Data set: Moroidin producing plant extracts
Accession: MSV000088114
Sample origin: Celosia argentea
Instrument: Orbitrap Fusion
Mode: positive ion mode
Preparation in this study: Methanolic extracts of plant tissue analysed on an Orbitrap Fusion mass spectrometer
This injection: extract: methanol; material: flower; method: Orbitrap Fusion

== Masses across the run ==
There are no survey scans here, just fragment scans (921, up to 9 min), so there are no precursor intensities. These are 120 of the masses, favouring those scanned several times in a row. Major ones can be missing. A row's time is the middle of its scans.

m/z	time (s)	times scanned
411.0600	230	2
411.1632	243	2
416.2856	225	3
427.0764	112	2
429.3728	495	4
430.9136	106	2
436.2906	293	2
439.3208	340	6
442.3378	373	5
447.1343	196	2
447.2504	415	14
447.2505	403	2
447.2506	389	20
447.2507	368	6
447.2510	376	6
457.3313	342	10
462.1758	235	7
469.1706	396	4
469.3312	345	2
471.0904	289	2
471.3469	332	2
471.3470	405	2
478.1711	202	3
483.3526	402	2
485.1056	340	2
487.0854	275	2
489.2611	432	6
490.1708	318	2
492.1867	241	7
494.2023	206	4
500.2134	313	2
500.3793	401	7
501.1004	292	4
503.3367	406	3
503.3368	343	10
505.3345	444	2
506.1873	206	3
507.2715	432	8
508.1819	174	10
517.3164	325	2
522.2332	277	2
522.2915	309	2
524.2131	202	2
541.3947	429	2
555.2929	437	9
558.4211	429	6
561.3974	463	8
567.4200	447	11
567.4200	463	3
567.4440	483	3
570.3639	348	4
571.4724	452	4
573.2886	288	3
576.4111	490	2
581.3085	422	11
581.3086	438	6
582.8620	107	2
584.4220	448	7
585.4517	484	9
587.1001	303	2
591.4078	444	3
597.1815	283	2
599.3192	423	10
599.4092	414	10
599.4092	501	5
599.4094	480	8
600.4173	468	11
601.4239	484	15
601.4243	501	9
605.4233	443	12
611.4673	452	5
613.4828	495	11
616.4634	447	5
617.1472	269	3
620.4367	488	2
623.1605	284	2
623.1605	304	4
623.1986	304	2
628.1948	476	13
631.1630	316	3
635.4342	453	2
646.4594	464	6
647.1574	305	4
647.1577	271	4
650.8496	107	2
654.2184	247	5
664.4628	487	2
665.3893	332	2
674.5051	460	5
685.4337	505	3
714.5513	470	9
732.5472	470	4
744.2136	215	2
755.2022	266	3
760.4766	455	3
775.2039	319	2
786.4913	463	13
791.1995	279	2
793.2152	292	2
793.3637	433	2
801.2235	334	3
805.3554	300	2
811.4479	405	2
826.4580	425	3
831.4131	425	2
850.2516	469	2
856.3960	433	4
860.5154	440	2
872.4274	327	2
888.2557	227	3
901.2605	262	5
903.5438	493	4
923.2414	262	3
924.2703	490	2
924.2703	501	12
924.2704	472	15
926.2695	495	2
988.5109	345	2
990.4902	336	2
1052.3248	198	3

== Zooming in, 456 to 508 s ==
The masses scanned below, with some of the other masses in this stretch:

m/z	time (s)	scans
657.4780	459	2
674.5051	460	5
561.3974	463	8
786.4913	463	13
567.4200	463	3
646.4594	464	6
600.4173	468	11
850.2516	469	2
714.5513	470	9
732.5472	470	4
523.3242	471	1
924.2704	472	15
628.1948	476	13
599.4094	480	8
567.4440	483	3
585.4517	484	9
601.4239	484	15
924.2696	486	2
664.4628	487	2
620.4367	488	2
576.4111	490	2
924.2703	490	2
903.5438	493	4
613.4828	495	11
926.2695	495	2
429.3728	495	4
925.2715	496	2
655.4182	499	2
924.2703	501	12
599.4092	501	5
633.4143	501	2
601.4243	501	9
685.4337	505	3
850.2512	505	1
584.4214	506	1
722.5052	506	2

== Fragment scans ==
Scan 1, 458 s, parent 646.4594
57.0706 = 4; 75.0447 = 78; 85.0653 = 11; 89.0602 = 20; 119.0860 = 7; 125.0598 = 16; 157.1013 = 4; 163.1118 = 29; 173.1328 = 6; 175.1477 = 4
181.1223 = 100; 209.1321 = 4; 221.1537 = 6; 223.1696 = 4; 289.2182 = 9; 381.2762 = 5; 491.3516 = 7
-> Low-mass fragments fit 173.1328 C13H17+, 163.1118 C11H15O+, 125.0598 C7H9O2+, 119.0860 C9H11+, 89.0602 C4H9O2+, 85.0653 C5H9O+. Commonly read as 89.0602 (polyethylene glycol unit), though other structures fit. No formula scored well. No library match.

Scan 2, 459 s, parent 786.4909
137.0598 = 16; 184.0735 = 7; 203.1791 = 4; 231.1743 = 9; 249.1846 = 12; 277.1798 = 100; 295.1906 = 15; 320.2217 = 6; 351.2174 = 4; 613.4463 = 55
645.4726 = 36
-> Precursor loses C2H8NO4P to 645.4726. Low-mass fragments fit 137.0598 C8H9O2+. No formula scored well. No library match.

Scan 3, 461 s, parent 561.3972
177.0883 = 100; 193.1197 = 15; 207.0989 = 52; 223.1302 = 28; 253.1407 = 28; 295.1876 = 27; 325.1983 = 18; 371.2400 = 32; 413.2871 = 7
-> Candidate ion formulas, none certain: C28H58NaO9+, score 0.58. Top candidate: [M+Na]+ of C28H58O9. Under C28H58NaO9+: fragment formulas: 413.2871 C21H42NaO6+, 371.2400 C18H36NaO6+. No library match.

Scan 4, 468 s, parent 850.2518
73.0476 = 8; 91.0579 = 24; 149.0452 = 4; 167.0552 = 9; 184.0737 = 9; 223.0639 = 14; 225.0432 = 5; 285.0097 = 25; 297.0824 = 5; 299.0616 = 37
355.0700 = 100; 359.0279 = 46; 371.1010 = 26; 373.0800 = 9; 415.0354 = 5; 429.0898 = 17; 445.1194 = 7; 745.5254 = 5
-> Likely siloxane background ion. Estimated probability 0.95.

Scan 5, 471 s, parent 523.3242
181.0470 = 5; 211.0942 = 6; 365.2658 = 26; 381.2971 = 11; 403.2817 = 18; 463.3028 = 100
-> Precursor loses C2H4O2 to 463.3028. Candidate ion formulas, none certain: C27H48NaO8+, score 0.62. Top candidate: [M+Na]+ of C27H48O8. Under C27H48NaO8+: assigned ions: 463.3028 C25H44NaO6+, 403.2817 C23H40NaO4+, 381.2971 C21H42NaO4+, 365.2658 C20H38NaO4+, 211.0942 C9H16NaO4+, 181.0470 C7H10NaO4+. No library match.

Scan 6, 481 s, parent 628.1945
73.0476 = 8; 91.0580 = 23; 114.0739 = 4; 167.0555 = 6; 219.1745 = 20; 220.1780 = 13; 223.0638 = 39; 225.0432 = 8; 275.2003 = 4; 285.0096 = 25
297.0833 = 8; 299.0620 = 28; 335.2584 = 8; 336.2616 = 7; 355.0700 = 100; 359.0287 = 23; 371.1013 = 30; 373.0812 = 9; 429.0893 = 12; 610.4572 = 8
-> Likely siloxane background ion. Estimated probability 0.95.

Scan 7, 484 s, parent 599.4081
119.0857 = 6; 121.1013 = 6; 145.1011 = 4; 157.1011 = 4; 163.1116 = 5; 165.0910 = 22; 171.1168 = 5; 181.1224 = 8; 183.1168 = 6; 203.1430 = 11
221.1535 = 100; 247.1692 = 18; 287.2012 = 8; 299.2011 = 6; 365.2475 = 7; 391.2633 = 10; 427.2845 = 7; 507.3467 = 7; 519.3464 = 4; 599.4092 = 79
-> Best ion formula, uncertain: C40H55O4+. Estimated probability 0.76. Class: Prenol lipids.
Peak assignments:
599.4092 precursor
519.3464 C34H47O4+ (loss of C6H8)
507.3467 C33H47O4+ (loss of C7H8)
427.2845 C27H39O4+ (loss of C13H16)
391.2633 C27H35O2+
365.2475 C25H33O2+
299.2011 C20H27O2+
287.2012 C19H27O2+
247.1692 C16H23O2+
221.1535 C14H21O2+
203.1430 C14H19O+
183.1168 C14H15+
181.1224 C11H17O2+
171.1168 C13H15+
165.0910 C10H13O2+
163.1116 C11H15O+
157.1011 C12H13+
145.1011 C11H13+
121.1013 C9H13+
119.0857 C9H11+

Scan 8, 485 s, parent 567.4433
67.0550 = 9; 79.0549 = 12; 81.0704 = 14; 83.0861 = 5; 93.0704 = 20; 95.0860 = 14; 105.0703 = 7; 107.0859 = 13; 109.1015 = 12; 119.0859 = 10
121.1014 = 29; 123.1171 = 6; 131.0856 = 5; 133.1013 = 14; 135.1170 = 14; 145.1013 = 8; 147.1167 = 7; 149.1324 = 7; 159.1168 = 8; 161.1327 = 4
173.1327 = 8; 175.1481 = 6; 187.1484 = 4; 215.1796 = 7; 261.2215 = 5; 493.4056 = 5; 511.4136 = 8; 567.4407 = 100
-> Best ion formula, uncertain: C37H59O4+.
Peak assignments:
567.4407 precursor
511.4136 C34H55O3+ (loss of C3H4O)
493.4056 C34H53O2+ (loss of C3H6O2)
261.2215 C18H29O+
215.1796 C16H23+
187.1484 C14H19+
175.1481 C13H19+
173.1327 C13H17+
161.1327 C12H17+
159.1168 C12H15+
149.1324 C11H17+
147.1167 C11H15+
145.1013 C11H13+
135.1170 C10H15+
133.1013 C10H13+
131.0856 C10H11+
123.1171 C9H15+
121.1014 C9H13+
119.0859 C9H11+
109.1015 C8H13+
107.0859 C8H11+
105.0703 C8H9+
95.0860 C7H11+
93.0704 C7H9+
83.0861 C6H11+
81.0704 C6H9+
79.0549 C6H7+
67.0550 C5H7+

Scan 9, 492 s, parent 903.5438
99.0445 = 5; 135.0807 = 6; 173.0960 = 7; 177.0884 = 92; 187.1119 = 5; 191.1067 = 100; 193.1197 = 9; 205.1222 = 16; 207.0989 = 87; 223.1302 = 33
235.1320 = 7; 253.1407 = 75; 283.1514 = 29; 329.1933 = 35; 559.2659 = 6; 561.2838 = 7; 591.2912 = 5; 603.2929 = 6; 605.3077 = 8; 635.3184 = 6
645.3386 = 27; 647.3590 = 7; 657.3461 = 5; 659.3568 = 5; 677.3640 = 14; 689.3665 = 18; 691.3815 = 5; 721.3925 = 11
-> Low-mass fragments fit 135.0807 C9H11O+, 99.0445 C5H7O2+. No formula scored well. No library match.

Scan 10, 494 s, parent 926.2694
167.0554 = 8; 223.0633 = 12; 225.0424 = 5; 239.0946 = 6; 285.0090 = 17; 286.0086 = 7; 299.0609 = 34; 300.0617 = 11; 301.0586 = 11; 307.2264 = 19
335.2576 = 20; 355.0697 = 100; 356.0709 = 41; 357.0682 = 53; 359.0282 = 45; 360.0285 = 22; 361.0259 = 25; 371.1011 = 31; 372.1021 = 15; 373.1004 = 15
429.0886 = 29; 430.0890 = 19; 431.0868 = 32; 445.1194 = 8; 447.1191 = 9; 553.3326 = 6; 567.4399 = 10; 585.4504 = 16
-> Likely siloxane background ion. Estimated probability 0.95.

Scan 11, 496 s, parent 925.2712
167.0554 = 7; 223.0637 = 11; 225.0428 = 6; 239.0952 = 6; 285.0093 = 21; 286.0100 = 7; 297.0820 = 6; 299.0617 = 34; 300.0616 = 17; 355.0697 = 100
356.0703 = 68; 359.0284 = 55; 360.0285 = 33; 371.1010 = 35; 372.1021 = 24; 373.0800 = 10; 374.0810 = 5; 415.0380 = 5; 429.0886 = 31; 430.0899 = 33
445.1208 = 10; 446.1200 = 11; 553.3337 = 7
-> Likely siloxane background ion. Estimated probability 0.95.

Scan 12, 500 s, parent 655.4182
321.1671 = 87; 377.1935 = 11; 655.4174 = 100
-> Ion C37H60NaO8+, likely [M+Na]+ of C37H60O8; structure open. Estimated probability 0.72.
Peak assignments:
655.4174 precursor
377.1935 C19H30NaO6+
321.1671 C16H26NaO5+

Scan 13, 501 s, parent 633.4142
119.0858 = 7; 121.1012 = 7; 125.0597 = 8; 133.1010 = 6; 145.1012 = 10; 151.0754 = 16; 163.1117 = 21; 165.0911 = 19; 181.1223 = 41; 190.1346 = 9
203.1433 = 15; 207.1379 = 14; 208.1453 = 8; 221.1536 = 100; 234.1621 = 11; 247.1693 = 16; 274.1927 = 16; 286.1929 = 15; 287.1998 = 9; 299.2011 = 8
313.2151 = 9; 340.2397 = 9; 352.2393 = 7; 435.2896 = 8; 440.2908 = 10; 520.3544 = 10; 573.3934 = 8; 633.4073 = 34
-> Best ion formula, uncertain: C40H57O6+. Estimated probability 0.63.
Peak assignments:
573.3934 C38H53O4+ (loss of C2H4O2)
435.2896 C29H39O3+ (loss of C11H18O3)
299.2011 C20H27O2+
286.1929 C19H26O2+•
274.1927 C18H26O2+•
247.1693 C16H23O2+
234.1621 C15H22O2+•
221.1536 C14H21O2+
207.1379 C13H19O2+
203.1433 C14H19O+
181.1223 C11H17O2+
165.0911 C10H13O2+
163.1117 C11H15O+
151.0754 C9H11O2+
145.1012 C11H13+
133.1010 C10H13+
125.0597 C7H9O2+
121.1012 C9H13+
119.0858 C9H11+

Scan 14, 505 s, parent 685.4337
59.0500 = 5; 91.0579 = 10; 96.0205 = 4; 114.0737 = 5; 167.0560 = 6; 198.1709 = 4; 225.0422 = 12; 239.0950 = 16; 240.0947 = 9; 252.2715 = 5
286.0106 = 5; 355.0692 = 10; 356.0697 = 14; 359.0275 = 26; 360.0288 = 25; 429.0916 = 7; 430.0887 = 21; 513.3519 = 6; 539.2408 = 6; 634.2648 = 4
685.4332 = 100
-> Likely siloxane background ion. Estimated probability 0.95.

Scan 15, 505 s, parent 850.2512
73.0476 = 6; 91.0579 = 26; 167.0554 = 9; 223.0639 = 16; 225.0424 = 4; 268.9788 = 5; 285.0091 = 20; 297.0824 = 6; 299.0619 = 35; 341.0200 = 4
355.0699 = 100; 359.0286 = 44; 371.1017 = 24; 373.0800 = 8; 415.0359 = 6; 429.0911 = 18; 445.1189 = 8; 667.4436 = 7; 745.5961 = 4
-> Likely siloxane background ion. Estimated probability 0.95.

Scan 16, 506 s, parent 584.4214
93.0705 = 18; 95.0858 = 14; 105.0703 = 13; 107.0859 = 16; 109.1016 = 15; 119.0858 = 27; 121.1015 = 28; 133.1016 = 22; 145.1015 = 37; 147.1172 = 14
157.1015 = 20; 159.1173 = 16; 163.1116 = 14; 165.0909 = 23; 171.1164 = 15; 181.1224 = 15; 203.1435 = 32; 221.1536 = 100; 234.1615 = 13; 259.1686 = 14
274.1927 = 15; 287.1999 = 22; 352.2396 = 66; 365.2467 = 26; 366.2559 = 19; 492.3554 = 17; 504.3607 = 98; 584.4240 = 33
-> Low-mass fragments fit 163.1116 C11H15O+, 159.1173 C12H15+, 157.1015 C12H13+, 147.1172 C11H15+, 145.1015 C11H13+, 133.1016 C10H13+, 121.1015 C9H13+, 119.0858 C9H11+, 109.1016 C8H13+, 107.0859 C8H11+, 105.0703 C8H9+, 95.0858 C7H11+, 93.0705 C7H9+. No formula scored well. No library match.

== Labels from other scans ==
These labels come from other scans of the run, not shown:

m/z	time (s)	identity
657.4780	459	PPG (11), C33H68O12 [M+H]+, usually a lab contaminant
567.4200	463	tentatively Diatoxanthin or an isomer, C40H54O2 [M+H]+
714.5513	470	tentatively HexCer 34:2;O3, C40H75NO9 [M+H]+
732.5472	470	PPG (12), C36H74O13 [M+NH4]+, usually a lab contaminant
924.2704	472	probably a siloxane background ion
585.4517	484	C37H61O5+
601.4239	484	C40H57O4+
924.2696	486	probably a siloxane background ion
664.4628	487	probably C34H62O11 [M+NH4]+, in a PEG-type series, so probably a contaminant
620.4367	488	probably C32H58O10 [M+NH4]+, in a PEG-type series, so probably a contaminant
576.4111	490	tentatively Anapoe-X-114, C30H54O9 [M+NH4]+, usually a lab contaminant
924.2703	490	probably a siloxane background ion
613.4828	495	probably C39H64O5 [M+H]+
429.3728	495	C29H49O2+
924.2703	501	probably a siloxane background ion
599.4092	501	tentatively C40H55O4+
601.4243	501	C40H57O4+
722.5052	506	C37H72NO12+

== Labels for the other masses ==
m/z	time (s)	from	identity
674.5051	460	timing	probably [M+NH4]+ of the molecule that gives 657.4780 (PPG (11)), usually a lab contaminant
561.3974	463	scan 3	unknown
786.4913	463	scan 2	unknown
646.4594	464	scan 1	unknown
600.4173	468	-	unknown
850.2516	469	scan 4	probably a siloxane background ion
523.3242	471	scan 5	unknown
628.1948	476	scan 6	probably a siloxane background ion
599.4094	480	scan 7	tentatively C40H55O4+
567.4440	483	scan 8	tentatively C37H59O4+
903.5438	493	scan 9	unknown
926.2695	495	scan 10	probably a siloxane background ion
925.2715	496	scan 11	probably a siloxane background ion
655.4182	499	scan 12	probably C37H60O8 [M+Na]+
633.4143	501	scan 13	tentatively C40H57O6+
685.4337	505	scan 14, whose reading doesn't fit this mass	unknown
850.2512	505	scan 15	probably a siloxane background ion
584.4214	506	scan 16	unknown

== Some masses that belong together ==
- At 459 s, 2 masses probably come from one molecule, PPG (11) (C33H68O12), usually a lab contaminant: 657.4780 [M+H]+ and 674.5051 [M+NH4]+.